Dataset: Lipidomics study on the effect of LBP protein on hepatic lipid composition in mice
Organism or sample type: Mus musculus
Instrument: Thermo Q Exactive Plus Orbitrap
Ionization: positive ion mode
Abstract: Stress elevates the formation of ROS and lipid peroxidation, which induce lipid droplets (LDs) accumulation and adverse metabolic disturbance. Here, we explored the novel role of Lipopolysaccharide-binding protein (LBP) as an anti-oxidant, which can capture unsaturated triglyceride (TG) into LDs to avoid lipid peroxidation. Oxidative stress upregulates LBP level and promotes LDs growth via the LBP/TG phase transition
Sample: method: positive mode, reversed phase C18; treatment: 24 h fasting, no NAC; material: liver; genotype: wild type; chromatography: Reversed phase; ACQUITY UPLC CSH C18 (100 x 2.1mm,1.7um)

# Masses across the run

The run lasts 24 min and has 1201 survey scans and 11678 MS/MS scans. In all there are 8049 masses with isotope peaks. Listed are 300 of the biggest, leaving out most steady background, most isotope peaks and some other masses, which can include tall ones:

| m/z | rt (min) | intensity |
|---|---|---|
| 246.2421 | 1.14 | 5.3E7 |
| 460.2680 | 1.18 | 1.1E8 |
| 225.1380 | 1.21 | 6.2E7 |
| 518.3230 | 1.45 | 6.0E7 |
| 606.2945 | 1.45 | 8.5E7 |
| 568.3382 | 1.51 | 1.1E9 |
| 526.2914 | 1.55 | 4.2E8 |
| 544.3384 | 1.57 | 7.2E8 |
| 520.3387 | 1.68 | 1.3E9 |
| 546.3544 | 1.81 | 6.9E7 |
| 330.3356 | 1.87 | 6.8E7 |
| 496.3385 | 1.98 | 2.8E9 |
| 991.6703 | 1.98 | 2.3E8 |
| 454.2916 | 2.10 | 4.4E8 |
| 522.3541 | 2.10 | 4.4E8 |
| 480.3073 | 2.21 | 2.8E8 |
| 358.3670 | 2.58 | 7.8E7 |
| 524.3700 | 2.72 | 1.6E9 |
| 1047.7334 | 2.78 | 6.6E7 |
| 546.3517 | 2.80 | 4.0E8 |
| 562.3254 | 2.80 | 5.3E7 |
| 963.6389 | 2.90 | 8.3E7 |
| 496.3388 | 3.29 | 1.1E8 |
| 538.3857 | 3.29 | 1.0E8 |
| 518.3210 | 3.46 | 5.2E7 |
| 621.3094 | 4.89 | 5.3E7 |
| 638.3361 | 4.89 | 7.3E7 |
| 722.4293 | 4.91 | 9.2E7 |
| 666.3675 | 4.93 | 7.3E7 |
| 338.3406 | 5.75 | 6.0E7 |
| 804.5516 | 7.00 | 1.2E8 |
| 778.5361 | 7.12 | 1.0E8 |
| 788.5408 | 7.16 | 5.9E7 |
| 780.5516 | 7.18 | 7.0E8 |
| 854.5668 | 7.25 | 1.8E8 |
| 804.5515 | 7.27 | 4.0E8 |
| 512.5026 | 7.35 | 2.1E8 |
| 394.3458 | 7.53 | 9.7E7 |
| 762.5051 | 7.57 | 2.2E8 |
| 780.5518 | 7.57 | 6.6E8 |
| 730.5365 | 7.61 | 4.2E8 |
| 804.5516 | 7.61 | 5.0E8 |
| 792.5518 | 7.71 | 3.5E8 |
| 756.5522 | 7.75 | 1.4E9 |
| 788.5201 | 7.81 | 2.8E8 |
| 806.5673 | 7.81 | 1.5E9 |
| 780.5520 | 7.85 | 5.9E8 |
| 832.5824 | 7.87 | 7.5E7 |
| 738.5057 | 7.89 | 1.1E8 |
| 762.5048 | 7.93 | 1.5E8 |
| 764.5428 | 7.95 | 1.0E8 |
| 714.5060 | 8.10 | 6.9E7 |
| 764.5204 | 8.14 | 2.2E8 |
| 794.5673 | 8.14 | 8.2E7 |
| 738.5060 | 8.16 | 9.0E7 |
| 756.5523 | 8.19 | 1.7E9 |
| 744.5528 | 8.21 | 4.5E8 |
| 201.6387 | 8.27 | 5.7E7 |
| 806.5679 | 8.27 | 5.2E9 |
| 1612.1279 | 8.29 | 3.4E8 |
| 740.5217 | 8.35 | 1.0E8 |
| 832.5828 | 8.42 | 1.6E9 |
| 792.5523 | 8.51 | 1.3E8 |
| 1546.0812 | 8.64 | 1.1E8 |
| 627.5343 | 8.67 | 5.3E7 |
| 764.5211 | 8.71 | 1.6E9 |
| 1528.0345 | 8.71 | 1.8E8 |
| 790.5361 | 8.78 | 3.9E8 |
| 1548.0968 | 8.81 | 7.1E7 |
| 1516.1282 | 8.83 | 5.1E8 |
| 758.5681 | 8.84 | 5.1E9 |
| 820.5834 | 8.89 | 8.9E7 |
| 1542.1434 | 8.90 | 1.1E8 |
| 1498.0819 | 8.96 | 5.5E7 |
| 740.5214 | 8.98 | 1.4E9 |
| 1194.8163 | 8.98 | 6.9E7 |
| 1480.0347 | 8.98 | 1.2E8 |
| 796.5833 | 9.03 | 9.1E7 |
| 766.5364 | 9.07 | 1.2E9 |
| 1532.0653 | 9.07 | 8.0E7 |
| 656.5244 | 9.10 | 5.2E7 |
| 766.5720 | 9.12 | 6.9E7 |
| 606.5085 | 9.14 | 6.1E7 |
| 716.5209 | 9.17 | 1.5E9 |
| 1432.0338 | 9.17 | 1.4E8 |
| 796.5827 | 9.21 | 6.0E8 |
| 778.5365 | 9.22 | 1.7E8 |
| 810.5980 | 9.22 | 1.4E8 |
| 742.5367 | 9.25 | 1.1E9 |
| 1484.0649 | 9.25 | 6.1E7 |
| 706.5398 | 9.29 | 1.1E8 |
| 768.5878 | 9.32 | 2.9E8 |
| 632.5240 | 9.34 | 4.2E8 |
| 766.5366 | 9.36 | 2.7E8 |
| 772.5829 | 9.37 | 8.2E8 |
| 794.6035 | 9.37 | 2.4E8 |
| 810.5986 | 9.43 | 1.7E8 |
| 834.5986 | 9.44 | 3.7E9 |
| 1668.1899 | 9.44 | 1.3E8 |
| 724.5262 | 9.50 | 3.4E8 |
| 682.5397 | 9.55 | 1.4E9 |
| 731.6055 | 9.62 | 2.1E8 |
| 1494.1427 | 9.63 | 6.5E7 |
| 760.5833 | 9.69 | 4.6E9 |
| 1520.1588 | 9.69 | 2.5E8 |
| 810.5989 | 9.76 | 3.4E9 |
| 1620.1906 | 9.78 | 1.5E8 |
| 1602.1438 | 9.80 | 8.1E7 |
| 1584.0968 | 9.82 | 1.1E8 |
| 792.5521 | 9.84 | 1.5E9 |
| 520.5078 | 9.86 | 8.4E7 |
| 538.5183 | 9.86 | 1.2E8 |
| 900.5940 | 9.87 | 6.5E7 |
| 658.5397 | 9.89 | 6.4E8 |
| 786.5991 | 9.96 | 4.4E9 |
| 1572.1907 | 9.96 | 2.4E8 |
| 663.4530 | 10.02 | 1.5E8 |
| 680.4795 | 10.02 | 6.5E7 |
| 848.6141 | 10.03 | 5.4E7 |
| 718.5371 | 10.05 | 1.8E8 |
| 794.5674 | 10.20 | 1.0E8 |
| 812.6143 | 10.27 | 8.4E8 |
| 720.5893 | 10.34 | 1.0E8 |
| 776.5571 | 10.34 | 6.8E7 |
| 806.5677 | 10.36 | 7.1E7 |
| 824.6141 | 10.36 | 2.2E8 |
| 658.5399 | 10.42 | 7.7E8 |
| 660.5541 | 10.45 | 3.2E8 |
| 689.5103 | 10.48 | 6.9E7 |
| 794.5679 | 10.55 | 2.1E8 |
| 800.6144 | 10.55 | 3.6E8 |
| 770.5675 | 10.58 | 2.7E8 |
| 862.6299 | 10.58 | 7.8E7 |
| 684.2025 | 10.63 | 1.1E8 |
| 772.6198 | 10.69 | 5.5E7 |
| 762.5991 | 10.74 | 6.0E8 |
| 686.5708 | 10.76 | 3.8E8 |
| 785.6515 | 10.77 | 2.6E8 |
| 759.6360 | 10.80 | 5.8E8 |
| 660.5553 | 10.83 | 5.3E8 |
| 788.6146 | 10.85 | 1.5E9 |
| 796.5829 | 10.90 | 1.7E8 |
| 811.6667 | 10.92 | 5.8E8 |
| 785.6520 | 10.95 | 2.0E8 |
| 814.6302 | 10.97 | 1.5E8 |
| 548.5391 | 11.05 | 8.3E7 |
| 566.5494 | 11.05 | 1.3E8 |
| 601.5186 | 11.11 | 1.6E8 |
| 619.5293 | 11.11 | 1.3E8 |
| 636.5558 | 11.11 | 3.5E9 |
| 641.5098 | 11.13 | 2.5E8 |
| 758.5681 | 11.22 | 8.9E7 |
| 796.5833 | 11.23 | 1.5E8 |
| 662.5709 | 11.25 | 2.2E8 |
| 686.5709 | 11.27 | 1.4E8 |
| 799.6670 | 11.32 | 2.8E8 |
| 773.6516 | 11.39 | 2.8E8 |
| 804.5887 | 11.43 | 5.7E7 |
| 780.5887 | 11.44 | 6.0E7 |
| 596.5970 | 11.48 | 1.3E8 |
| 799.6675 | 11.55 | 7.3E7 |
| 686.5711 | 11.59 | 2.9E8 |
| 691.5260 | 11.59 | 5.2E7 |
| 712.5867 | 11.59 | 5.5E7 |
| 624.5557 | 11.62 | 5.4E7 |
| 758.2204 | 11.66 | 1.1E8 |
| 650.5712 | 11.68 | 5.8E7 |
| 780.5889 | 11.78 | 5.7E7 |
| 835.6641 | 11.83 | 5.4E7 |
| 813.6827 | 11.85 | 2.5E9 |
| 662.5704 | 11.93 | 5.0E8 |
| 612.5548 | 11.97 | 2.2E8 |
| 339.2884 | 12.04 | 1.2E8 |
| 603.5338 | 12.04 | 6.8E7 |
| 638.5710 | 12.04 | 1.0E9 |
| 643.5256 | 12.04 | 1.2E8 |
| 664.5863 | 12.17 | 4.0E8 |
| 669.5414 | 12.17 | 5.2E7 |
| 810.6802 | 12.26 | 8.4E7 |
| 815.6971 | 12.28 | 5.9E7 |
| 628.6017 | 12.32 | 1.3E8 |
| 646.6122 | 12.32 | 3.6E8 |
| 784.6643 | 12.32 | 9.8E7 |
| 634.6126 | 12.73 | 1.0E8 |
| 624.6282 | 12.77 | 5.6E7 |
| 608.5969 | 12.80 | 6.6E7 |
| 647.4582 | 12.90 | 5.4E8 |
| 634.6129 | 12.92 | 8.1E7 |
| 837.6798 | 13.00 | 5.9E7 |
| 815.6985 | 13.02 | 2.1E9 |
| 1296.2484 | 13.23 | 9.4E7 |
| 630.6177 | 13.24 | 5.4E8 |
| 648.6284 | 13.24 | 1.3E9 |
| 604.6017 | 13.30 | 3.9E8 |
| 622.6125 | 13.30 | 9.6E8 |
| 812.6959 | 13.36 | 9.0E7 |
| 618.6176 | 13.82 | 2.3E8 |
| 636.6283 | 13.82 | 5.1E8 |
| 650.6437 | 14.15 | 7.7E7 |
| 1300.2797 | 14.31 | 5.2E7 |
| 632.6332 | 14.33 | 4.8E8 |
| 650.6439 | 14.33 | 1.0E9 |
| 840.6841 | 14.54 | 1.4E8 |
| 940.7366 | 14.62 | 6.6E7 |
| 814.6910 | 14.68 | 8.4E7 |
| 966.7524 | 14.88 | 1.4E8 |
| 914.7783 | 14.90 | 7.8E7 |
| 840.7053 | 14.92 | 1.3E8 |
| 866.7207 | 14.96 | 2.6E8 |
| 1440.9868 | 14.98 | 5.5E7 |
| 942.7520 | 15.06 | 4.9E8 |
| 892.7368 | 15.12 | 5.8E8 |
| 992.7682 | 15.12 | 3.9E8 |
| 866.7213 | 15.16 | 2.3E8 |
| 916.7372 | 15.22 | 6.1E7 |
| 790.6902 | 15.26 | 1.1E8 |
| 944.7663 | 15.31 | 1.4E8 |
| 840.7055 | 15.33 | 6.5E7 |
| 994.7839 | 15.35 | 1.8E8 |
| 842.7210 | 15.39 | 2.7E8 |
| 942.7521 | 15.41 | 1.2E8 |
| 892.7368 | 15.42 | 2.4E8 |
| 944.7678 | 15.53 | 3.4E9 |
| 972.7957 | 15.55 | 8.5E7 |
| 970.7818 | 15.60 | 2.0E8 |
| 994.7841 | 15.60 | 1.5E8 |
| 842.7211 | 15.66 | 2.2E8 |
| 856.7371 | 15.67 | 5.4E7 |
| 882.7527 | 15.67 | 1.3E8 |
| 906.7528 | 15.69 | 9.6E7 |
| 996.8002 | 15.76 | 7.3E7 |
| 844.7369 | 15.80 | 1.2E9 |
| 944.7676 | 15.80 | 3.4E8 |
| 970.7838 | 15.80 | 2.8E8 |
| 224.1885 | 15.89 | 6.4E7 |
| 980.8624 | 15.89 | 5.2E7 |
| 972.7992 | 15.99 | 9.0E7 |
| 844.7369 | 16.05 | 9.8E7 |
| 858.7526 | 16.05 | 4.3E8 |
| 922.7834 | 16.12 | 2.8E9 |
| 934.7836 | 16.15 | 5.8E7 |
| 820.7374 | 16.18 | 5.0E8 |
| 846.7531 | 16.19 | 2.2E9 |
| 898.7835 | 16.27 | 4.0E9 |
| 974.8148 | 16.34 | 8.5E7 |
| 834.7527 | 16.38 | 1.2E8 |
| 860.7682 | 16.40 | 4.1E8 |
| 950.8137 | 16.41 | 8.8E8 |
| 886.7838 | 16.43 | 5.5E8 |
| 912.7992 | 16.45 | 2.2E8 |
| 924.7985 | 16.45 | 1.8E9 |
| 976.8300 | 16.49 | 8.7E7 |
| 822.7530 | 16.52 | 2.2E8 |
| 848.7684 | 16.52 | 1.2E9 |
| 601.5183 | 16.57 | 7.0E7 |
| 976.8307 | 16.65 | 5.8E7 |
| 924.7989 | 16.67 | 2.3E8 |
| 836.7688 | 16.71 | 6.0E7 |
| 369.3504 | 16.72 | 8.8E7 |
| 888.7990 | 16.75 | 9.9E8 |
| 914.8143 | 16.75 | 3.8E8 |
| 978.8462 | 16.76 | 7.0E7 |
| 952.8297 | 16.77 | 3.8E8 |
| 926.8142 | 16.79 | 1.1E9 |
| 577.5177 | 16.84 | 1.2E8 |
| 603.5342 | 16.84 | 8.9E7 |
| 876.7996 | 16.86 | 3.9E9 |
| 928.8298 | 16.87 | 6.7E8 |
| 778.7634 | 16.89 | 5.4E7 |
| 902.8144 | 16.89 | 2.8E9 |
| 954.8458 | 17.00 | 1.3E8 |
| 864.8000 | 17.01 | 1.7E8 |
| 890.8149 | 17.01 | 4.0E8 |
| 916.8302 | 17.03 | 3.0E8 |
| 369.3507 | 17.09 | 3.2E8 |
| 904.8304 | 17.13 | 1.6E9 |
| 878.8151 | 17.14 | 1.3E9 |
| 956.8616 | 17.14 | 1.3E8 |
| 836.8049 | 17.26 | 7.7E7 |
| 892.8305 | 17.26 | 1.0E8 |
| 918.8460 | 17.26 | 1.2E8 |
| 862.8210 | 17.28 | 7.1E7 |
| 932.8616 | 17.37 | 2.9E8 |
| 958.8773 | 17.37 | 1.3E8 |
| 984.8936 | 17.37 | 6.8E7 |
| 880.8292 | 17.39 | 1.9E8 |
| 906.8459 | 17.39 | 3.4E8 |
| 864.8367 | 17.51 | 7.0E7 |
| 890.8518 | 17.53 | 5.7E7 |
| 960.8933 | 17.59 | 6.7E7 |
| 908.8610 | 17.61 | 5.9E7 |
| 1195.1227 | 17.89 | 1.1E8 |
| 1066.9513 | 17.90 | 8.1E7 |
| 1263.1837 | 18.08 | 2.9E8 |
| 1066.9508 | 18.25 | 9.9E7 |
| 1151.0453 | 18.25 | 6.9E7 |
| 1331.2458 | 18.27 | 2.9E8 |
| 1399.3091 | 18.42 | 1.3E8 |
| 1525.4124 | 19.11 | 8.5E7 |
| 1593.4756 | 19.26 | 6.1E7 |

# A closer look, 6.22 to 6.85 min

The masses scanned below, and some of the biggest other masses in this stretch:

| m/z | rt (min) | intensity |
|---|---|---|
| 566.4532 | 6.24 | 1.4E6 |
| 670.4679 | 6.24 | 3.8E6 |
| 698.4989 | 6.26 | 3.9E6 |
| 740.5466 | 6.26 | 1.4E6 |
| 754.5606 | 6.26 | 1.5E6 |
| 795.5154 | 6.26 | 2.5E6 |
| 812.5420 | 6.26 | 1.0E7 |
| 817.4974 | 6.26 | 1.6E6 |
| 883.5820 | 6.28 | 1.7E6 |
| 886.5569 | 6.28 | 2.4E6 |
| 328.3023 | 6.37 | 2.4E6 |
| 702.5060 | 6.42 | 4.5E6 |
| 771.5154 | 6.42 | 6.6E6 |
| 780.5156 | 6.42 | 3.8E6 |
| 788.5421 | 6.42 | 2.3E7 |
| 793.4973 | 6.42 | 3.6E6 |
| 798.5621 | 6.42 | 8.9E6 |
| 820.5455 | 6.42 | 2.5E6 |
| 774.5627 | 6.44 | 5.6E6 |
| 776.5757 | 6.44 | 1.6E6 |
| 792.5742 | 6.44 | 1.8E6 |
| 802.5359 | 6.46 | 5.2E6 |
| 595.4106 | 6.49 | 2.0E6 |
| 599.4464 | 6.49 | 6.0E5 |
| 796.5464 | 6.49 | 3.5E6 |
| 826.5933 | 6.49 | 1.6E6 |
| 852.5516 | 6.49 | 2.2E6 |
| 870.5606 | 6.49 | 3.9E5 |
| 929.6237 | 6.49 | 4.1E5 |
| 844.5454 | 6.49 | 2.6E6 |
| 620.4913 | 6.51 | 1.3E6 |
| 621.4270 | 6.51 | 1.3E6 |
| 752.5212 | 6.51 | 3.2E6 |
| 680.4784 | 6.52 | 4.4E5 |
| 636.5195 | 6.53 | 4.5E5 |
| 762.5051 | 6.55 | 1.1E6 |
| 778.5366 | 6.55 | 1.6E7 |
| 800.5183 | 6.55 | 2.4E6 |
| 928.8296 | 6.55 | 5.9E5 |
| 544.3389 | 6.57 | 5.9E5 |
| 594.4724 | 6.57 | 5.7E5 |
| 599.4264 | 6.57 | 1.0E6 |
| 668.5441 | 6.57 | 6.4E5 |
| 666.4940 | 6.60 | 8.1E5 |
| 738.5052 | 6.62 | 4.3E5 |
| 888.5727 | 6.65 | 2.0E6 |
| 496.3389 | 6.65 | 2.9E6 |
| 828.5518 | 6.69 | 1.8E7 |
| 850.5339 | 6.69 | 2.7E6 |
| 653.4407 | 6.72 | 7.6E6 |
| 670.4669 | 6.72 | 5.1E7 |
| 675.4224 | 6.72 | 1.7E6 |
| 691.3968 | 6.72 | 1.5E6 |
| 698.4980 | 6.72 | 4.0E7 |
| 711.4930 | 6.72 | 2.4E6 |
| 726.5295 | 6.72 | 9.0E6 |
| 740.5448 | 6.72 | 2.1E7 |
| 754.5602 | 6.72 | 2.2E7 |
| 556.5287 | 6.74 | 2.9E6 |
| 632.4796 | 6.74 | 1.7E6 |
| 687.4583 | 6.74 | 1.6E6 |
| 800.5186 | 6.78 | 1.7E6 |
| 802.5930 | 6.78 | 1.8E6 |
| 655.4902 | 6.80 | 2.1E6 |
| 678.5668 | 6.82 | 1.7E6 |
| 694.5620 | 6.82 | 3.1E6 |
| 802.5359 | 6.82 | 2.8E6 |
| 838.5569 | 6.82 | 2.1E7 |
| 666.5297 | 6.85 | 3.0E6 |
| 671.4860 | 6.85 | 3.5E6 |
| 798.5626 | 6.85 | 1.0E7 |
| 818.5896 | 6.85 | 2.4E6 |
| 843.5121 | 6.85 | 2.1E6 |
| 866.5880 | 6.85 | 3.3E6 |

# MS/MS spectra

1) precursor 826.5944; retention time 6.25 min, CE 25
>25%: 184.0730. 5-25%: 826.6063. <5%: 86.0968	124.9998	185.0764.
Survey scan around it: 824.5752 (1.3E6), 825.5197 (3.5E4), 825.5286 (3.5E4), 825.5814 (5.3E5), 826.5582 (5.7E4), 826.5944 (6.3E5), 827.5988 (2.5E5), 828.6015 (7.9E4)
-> Likely the lipid PC 38:4;O (C46H84NO9P, [M+H]+).
Peak formulas, by exact mass:
- 86.0968 C5H12N+
- 184.0730 C5H15NO4P+
- 826.6063 C46H85NO9P+ (precursor)

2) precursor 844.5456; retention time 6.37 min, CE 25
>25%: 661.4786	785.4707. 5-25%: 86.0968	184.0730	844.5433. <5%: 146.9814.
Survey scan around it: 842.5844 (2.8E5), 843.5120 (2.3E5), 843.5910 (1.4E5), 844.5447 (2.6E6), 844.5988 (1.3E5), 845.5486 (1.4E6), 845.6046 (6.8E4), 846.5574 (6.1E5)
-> Likely the lipid PC 38:6;O (C46H80NO9P, [M+Na]+).
Peak formulas, by exact mass:
- 86.0968 C5H12N+
- 146.9814 C2H5NaO4P+
- 785.4707 C43H71NaO9P+ (C3H9N lost)
- 844.5433 C46H80NNaO9P+ (precursor)

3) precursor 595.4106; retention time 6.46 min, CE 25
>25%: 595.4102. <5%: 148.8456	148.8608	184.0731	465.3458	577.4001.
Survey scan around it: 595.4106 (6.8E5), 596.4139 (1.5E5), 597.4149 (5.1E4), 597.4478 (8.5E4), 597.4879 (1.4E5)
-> Likely formula C31H60N2O5S ([M+Na]+, ion C31H60N2NaO5S+). Likely class: Fatty Acyls. Another ion of the same compound would help confirm this.
Peak formulas, by exact mass:
- 577.4001 C31H58N2NaO4S+ (H2O lost)
- 595.4102 C31H60N2NaO5S+ (precursor)

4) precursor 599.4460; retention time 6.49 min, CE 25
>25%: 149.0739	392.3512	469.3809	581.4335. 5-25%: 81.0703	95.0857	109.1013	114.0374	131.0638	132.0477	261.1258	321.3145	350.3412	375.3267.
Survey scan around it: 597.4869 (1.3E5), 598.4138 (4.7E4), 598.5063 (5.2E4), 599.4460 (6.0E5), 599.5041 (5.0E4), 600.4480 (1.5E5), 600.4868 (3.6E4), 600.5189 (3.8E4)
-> Likely formula C33H62N2O5S ([M+H]+, ion C33H63N2O5S+). Likely class: Fatty Acyls.
Possible structures for C33H62N2O5S [M+H]+ (probability):
- CCCCCCCCC=CCCCCCCCCCCCC(=O)SCCNC(=O)CCNC(=O)C(O)C(C)(C)CO (in silico): 0.19
- something else: 0.81
Peak formulas, by exact mass:
- 81.0703 C6H9+
- 95.0857 C7H11+
- 109.1013 C8H13+
- 114.0374 C5H8NS+
- 131.0638 C5H11N2S+
- 132.0477 C5H10NOS+
- 149.0739 C5H13N2OS+
- 321.3145 C22H41O+
- 350.3412 C23H44NO+
- 375.3267 C25H43O2+
- 392.3512 C25H46NO2+
- 581.4335 C33H61N2O4S+ (H2O lost)

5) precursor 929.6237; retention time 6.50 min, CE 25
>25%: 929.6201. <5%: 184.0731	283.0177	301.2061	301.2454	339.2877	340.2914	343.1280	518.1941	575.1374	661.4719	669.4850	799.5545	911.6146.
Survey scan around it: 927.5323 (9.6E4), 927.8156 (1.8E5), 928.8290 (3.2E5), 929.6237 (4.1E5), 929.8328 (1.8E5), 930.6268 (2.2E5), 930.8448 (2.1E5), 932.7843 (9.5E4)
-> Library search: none. No confident formula. Neutral losses: H2O to 911.6146.

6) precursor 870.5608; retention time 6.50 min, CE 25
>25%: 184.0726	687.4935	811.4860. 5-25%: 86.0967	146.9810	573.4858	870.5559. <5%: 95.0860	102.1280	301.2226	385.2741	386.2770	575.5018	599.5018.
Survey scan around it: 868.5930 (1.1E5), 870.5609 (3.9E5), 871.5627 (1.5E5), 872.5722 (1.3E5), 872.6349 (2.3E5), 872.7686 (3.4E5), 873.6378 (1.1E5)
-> This mass peaks at the same time as that of scan 1, and the two masses fit one molecule, C46H84NO9P, as [M+H]+ there and [M+2Na-H]+ here. From this scan alone: Likely the lipid PC 40:7;O (C48H82NO9P, [M+Na]+). Another ion of the same compound would help confirm this.
Peak formulas, by exact mass:
- 86.0967 C5H12N+
- 573.4858 C35H66NaO4+
- 870.5559 C48H82NNaO9P+ (precursor)

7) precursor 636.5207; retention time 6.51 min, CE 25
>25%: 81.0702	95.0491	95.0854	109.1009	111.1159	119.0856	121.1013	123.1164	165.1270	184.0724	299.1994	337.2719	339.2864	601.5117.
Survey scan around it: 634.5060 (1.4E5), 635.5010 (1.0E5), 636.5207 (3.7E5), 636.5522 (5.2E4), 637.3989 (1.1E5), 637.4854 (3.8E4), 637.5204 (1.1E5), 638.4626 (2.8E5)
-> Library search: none. No confident formula. By mass alone: 123.1164 C9H15+, 121.1013 C9H13+, 119.0856 C9H11+, 109.1009 C8H13+, 95.0854 C7H11+, 95.0491 C6H7O+, 81.0702 C6H9+.

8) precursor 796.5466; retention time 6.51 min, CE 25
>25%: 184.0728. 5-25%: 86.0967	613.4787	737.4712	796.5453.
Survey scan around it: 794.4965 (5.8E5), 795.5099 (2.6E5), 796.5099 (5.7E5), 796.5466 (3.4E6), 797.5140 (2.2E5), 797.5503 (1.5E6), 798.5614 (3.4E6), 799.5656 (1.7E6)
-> Ion formula probably C42H80NNaO9P+. Another ion of the same compound would help confirm this.
Peak formulas, by exact mass:
- 86.0967 C5H12N+
- 737.4712 C39H71NaO9P+ (C3H9N lost)
- 796.5453 C42H80NNaO9P+ (precursor)

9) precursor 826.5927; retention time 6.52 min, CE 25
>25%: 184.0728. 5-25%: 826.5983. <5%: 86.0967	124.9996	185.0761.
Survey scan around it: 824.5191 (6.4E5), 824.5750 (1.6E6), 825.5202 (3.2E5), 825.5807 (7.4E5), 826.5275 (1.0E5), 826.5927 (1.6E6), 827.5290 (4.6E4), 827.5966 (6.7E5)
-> Ion formula probably C46H85NO9P+.
Peak formulas, by exact mass:
- 86.0967 C5H12N+
- 184.0728 C5H15NO4P+
- 826.5983 C46H85NO9P+ (precursor)

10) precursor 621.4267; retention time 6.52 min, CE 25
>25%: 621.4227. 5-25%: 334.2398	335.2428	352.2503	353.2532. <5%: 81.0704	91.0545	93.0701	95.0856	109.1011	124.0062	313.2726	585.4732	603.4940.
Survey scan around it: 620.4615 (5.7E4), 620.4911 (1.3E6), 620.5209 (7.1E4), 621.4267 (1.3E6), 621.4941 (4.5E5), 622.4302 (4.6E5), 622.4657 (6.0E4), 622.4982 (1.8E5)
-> Elutes with scan 4, and together they fit one molecule, C33H62N2O5S, as [M+H]+ there and [M+Na]+ here. From this scan alone: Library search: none. No confident formula. By mass alone: 109.1011 C8H13+, 95.0856 C7H11+, 93.0701 C7H9+, 91.0545 C7H7+, 81.0704 C6H9+. Commonly read as 91.0545 (benzyl or tropylium), though other structures fit.

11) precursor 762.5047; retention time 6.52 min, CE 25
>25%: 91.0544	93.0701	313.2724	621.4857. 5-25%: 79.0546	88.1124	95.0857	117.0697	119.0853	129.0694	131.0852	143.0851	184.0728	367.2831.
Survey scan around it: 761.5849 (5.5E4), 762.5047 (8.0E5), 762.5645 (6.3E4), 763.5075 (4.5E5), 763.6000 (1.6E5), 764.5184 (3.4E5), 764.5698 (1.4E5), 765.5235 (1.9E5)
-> Composition C43H73NO8P+; not identified further. Likely class: Glycerophospholipids.
Peak formulas, by exact mass:
- 79.0546 C6H7+
- 88.1124 C5H14N+
- 91.0544 C7H7+
- 93.0701 C7H9+
- 95.0857 C7H11+
- 117.0697 C9H9+
- 119.0853 C9H11+
- 129.0694 C10H9+
- 131.0852 C10H11+
- 143.0851 C11H11+
- 184.0728 C5H15NO4P+

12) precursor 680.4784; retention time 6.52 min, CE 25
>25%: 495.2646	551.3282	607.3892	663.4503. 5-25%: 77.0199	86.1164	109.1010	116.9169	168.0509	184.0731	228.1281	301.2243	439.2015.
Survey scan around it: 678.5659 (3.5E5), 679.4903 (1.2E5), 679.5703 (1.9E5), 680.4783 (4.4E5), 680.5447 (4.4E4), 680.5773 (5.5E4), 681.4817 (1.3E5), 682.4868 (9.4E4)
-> Likely Tris(2,4-di-tert-butylphenyl)phosphate, CC(C)(C)c1ccc(OP(=O)(Oc2ccc(C(C)(C)C)cc2C(C)(C)C)Oc2ccc(C(C)(C)C)cc2C(C)(C)C)c(C(C)(C)C)c1 or a close isomer (C42H63O4P, [M+NH4]+). Likely class: Organic phosphoric acids and derivatives.
Possible structures for C42H63O4P [M+NH4]+ (probability):
- Tris(2,4-di-tert-butylphenyl)phosphate, CC(C)(C)c1ccc(OP(=O)(Oc2ccc(C(C)(C)C)cc2C(C)(C)C)Oc2ccc(C(C)(C)C)cc2C(C)(C)C)c(C(C)(C)C)c1: 0.35
- tris(3,5-ditert-butylphenyl) phosphate, CC(C)(C)c1cc(OP(=O)(Oc2cc(C(C)(C)C)cc(C(C)(C)C)c2)Oc2cc(C(C)(C)C)cc(C(C)(C)C)c2)cc(C(C)(C)C)c1: 0.04
- something else: 0.61
Peak formulas, by exact mass:
- 109.1010 C8H13+
- 184.0731 C5H15NO4P+
- 495.2646 C30H40O4P+ (C12H27N lost)
- 551.3282 C34H48O4P+ (C8H19N lost)

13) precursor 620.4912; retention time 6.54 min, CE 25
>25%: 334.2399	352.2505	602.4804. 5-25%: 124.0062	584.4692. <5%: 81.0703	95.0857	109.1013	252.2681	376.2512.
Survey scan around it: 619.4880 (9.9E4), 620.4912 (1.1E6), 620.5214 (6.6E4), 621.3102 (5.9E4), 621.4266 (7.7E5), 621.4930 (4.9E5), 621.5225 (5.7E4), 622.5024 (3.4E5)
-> Composition C34H70NO6S+; not identified further.

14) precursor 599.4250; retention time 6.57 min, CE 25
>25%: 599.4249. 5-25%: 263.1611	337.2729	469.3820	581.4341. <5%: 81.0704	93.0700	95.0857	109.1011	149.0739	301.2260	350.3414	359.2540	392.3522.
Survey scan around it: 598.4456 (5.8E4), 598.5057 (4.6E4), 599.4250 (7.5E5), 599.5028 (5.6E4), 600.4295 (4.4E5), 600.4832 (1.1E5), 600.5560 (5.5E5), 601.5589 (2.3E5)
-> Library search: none. Formula candidates: C32H59N2O8+ 0.40. By mass alone: 109.1011 C8H13+, 95.0857 C7H11+, 93.0700 C7H9+, 81.0704 C6H9+.

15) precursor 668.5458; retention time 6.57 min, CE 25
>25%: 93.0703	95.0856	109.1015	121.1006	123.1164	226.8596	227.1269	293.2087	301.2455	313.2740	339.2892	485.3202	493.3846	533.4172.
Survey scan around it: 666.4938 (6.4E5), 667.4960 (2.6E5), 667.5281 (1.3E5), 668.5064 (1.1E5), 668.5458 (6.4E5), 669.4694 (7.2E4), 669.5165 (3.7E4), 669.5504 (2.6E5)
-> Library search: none. No confident formula. By mass alone: 123.1164 C9H15+, 121.1006 C9H13+, 109.1015 C8H13+, 95.0856 C7H11+, 93.0703 C7H9+.

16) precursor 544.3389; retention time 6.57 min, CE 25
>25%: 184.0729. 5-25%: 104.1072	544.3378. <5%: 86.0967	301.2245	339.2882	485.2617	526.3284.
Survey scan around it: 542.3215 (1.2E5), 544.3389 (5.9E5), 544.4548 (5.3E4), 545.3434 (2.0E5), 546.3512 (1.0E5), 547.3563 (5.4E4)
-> Level 3: LPC 20:4 | C28H50NO7P | [M+H]+.
Peak formulas, by exact mass:
- 104.1072 C5H14NO+
- 184.0729 C5H15NO4P+
- 544.3378 C28H51NO7P+ (precursor)

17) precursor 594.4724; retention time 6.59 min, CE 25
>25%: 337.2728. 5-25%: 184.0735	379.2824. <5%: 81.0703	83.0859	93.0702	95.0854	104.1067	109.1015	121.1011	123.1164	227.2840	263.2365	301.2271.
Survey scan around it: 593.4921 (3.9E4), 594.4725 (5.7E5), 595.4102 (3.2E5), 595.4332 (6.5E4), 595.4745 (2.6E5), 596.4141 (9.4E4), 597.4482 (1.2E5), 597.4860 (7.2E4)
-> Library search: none. Formula candidates: C35H64NO6+ 0.83.

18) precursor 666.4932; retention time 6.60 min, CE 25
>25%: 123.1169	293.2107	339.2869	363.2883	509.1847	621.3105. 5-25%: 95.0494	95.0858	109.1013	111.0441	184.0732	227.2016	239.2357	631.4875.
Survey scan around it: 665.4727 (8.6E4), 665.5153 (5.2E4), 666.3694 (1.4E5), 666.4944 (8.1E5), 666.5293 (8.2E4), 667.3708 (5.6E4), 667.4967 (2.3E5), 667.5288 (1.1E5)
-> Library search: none. No confident formula. By mass alone: 123.1169 C9H15+, 111.0441 C6H7O2+, 109.1013 C8H13+, 95.0858 C7H11+, 95.0494 C6H7O+.

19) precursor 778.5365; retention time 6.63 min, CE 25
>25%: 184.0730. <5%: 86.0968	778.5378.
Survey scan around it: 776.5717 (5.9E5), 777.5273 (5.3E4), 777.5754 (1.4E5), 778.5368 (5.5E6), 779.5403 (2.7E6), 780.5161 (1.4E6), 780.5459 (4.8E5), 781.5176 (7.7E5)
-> Likely formula C44H76NO8P ([M+H]+, ion C44H77NO8P+). Likely class: Glycerophospholipids.
Peak formulas, by exact mass:
- 86.0968 C5H12N+
- 184.0730 C5H15NO4P+
- 778.5378 C44H77NO8P+ (precursor)

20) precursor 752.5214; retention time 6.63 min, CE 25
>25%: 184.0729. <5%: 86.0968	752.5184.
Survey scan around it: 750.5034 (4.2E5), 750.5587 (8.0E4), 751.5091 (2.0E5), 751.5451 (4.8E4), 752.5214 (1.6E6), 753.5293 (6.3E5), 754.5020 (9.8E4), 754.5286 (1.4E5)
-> Lipid PC 34:5 (C42H74NO8P, [M+H]+); chains and positions are not fixed.
Peak formulas, by exact mass:
- 86.0968 C5H12N+
- 184.0729 C5H15NO4P+
- 752.5184 C42H75NO8P+ (precursor)

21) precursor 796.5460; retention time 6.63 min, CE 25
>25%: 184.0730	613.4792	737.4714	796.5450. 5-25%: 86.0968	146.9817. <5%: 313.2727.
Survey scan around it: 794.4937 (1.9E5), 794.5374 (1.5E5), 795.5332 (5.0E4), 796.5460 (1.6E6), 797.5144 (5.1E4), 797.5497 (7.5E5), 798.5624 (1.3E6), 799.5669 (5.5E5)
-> Composition C42H80NNaO9P+; not identified further. Likely class: Glycerophospholipids. Another ion of the same compound would help confirm this.
Peak formulas, by exact mass:
- 86.0968 C5H12N+
- 146.9817 C2H5NaO4P+
- 737.4714 C39H71NaO9P+ (C3H9N lost)
- 796.5450 C42H80NNaO9P+ (precursor)

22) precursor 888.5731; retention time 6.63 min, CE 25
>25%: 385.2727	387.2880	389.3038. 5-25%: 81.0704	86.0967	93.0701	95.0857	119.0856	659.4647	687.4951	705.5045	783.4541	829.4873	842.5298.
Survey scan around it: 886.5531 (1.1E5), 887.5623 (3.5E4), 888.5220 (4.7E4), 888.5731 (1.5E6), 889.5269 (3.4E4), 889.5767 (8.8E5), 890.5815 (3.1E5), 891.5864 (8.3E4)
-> Composition C50H83NO10P+; not identified further.

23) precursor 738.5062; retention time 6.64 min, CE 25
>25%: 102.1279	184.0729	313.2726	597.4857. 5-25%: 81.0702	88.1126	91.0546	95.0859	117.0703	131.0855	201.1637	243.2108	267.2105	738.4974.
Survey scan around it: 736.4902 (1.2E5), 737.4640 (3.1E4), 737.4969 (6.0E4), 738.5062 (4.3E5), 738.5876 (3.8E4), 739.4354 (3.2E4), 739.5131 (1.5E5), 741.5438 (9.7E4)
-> Composition C41H73NO8P+; not identified further.

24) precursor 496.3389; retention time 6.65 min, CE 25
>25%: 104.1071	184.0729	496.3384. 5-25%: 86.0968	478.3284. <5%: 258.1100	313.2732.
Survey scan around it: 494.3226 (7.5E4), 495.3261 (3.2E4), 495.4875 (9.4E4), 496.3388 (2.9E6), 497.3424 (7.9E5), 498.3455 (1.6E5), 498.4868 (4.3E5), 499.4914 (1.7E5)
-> lysophosphatidylcholine; LPC 16:0; C24H50NO7P; [M+H]+.
Peak formulas, by exact mass:
- 86.0968 C5H12N+
- 104.1071 C5H14NO+
- 184.0729 C5H15NO4P+
- 478.3284 C24H49NO6P+ (H2O lost)
- 496.3384 C24H51NO7P+ (precursor)

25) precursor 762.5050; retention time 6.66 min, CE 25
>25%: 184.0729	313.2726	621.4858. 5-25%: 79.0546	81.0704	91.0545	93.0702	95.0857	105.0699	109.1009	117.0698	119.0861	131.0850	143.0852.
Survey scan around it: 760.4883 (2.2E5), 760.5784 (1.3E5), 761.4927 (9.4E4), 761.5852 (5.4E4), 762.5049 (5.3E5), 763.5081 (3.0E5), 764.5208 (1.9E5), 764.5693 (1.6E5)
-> Composition C43H73NO8P+; not identified further. Likely class: Glycerophospholipids.
Peak formulas, by exact mass:
- 79.0546 C6H7+
- 81.0704 C6H9+
- 91.0545 C7H7+
- 93.0702 C7H9+
- 95.0857 C7H11+
- 105.0699 C8H9+
- 109.1009 C8H13+
- 117.0698 C9H9+
- 119.0861 C9H11+
- 131.0850 C10H11+
- 143.0852 C11H11+
- 184.0729 C5H15NO4P+

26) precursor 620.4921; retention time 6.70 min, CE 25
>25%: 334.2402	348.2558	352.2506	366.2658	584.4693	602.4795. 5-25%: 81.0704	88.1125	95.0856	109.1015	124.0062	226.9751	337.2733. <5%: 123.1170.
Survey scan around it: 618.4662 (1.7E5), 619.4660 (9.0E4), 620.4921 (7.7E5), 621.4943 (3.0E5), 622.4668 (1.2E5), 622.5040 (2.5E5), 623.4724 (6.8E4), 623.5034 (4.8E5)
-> Ion formula probably C34H70NO6S+. Likely class: Fatty Acyls.
Peak formulas, by exact mass:
- 81.0704 C6H9+
- 88.1125 C5H14N+
- 95.0856 C7H11+
- 109.1015 C8H13+
- 123.1170 C9H15+
- 124.0062 C2H6NO3S+
- 334.2402 C17H36NO3S+
- 337.2733 C21H37O3+
- 348.2558 C18H38NO3S+
- 352.2506 C17H38NO4S+
- 584.4693 C34H66NO4S+ (2 H2O lost)
- 602.4795 C34H68NO5S+ (H2O lost)

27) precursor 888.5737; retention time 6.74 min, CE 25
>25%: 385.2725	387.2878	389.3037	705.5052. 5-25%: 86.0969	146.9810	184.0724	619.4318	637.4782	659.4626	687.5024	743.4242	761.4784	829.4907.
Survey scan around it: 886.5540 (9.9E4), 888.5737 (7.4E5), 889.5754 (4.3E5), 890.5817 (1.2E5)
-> Tentatively the lipid PS 42:5 (C48H84NO10P, [M+Na]+). Another ion of the same compound would help confirm this.
Peak formulas, by exact mass:
- 86.0969 C5H12N+
- 146.9810 C2H5NaO4P+
- 387.2878 C23H40NaO3+
- 389.3037 C23H42NaO3+
- 743.4242 C40H65NaO9P+ (C8H19NO lost)
- 761.4784 C43H70O9P+

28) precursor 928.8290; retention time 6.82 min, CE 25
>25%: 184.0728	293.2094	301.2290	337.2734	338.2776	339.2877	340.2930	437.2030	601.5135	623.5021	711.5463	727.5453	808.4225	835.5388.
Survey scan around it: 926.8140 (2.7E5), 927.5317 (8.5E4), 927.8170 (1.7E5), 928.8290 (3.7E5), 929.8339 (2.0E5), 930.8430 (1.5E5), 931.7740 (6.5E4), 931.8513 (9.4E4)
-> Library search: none. No confident formula.

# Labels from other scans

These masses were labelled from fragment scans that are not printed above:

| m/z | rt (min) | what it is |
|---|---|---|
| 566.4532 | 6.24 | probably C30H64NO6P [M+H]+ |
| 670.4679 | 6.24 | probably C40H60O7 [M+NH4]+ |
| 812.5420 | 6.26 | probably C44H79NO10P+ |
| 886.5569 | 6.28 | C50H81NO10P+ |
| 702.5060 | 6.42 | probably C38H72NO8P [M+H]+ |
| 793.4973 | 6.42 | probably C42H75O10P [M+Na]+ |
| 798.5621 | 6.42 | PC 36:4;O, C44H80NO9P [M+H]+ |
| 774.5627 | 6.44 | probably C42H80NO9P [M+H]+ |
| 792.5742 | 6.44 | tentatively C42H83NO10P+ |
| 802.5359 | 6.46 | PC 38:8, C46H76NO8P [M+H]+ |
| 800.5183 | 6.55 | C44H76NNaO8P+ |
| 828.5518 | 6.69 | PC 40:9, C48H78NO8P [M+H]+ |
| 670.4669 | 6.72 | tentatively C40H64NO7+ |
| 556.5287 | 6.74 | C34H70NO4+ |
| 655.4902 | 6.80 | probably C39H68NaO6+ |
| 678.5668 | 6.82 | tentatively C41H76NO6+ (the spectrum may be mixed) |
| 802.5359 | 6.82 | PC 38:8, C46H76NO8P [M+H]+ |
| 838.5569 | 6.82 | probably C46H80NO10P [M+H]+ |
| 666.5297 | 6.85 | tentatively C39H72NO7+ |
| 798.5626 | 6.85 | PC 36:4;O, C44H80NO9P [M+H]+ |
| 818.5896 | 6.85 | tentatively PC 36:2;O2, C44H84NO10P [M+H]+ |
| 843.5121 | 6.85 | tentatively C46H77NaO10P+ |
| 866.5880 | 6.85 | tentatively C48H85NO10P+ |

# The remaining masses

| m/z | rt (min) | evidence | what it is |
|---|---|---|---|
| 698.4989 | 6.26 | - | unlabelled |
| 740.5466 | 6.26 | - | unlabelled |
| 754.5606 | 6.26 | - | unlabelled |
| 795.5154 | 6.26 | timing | probably [M+H]+ of the molecule that gives 812.5420 (C44H75O10P) |
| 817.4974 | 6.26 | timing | probably [M+Na]+ of the molecule that gives 812.5420 (C44H75O10P) |
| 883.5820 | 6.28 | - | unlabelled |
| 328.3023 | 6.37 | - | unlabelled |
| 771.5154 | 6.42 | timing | probably [M+H]+ of the molecule that gives 793.4973 (C42H75O10P) |
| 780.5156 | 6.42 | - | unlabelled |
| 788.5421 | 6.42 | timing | probably [M+NH4]+ of the molecule that gives 793.4973 (C42H75O10P) |
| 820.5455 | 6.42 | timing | probably [M+Na]+ of the molecule that gives 798.5621 (PC 36:4;O) |
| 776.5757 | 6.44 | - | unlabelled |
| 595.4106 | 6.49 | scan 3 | probably C31H60N2O5S [M+Na]+ |
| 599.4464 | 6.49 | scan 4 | probably C33H62N2O5S [M+H]+ |
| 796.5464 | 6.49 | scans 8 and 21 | tentatively C42H80NNaO9P+ |
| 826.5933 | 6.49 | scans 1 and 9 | likely PC 38:4;O, C46H84NO9P [M+H]+ |
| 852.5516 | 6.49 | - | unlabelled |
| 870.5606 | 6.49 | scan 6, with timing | likely PC 40:7;O, C48H82NO9P [M+Na]+, though it may just be [M+2Na-H]+ of the molecule that gives 826.5933 (likely PC 38:4;O) |
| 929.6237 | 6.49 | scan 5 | unlabelled |
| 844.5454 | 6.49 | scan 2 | likely PC 38:6;O, C46H80NO9P [M+Na]+ |
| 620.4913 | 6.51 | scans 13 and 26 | probably C34H70NO6S+ |
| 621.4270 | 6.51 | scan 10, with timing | probably [M+Na]+ of the molecule that gives 599.4464 (C33H62N2O5S) |
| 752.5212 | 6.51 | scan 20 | PC 34:5, C42H74NO8P [M+H]+ |
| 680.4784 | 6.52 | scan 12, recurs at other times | likely Tris(2,4-di-tert-butylphenyl)phosphate or an isomer, C42H63O4P [M+NH4]+, usually a lab contaminant (perhaps background, or a peak's tail) |
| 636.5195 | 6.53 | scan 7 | unlabelled |
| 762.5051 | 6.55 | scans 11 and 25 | C43H73NO8P+ |
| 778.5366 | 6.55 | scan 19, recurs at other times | probably C44H76NO8P [M+H]+ (perhaps background, or a peak's tail) |
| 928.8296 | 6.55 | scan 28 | unlabelled |
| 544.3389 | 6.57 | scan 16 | LPC 20:4, C28H50NO7P [M+H]+ |
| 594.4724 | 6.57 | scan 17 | unlabelled |
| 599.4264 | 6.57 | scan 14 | unlabelled |
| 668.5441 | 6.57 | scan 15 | unlabelled |
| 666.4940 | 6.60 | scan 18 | unlabelled |
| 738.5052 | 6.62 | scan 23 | probably C41H73NO8P+ |
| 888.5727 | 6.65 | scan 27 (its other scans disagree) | tentatively PS 42:5, C48H84NO10P [M+Na]+ |
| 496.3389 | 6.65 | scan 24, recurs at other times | LPC 16:0, C24H50NO7P [M+H]+ (perhaps background, or a peak's tail) |
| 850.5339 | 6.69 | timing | probably [M+Na]+ of the molecule that gives 828.5518 (PC 40:9) |
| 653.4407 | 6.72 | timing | probably [M+H]+ of the molecule that gives 670.4669 (tentatively C40H60O7) |
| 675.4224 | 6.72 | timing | probably [M+Na]+ of the molecule that gives 670.4669 (tentatively C40H60O7) |
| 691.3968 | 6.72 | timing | probably [M+K]+ of the molecule that gives 670.4669 (tentatively C40H60O7) |
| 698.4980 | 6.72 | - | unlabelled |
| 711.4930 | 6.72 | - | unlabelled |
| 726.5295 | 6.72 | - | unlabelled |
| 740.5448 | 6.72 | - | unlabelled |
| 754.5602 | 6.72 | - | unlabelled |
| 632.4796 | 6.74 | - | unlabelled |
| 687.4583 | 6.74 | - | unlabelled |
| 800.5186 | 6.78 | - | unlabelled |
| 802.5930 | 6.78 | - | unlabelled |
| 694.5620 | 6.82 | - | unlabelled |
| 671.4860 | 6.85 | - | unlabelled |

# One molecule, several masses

- At 6.26 min, 3 masses probably come from one molecule, C44H75O10P: 812.5420 [M+NH4]+, 795.5154 [M+H]+ and 817.4974 [M+Na]+.
- At 6.42 min, 2 masses probably come from one molecule, PC 36:4;O (C44H80NO9P): 798.5621 [M+H]+ and 820.5455 [M+Na]+.
- At 6.42 min, 3 masses probably come from one molecule, C42H75O10P: 793.4973 [M+Na]+, 771.5154 [M+H]+ and 788.5421 [M+NH4]+.
- At 6.49 min, 2 masses probably come from one molecule, C33H62N2O5S: 599.4464 [M+H]+ and 621.4270 [M+Na]+.
- At 6.69 min, 2 masses probably come from one molecule, PC 40:9 (C48H78NO8P): 828.5518 [M+H]+ and 850.5339 [M+Na]+.
- At 6.72 min, 4 masses probably come from one molecule, C40H60O7: 670.4669 [M+NH4]+, 653.4407 [M+H]+, 675.4224 [M+Na]+ and 691.3968 [M+K]+.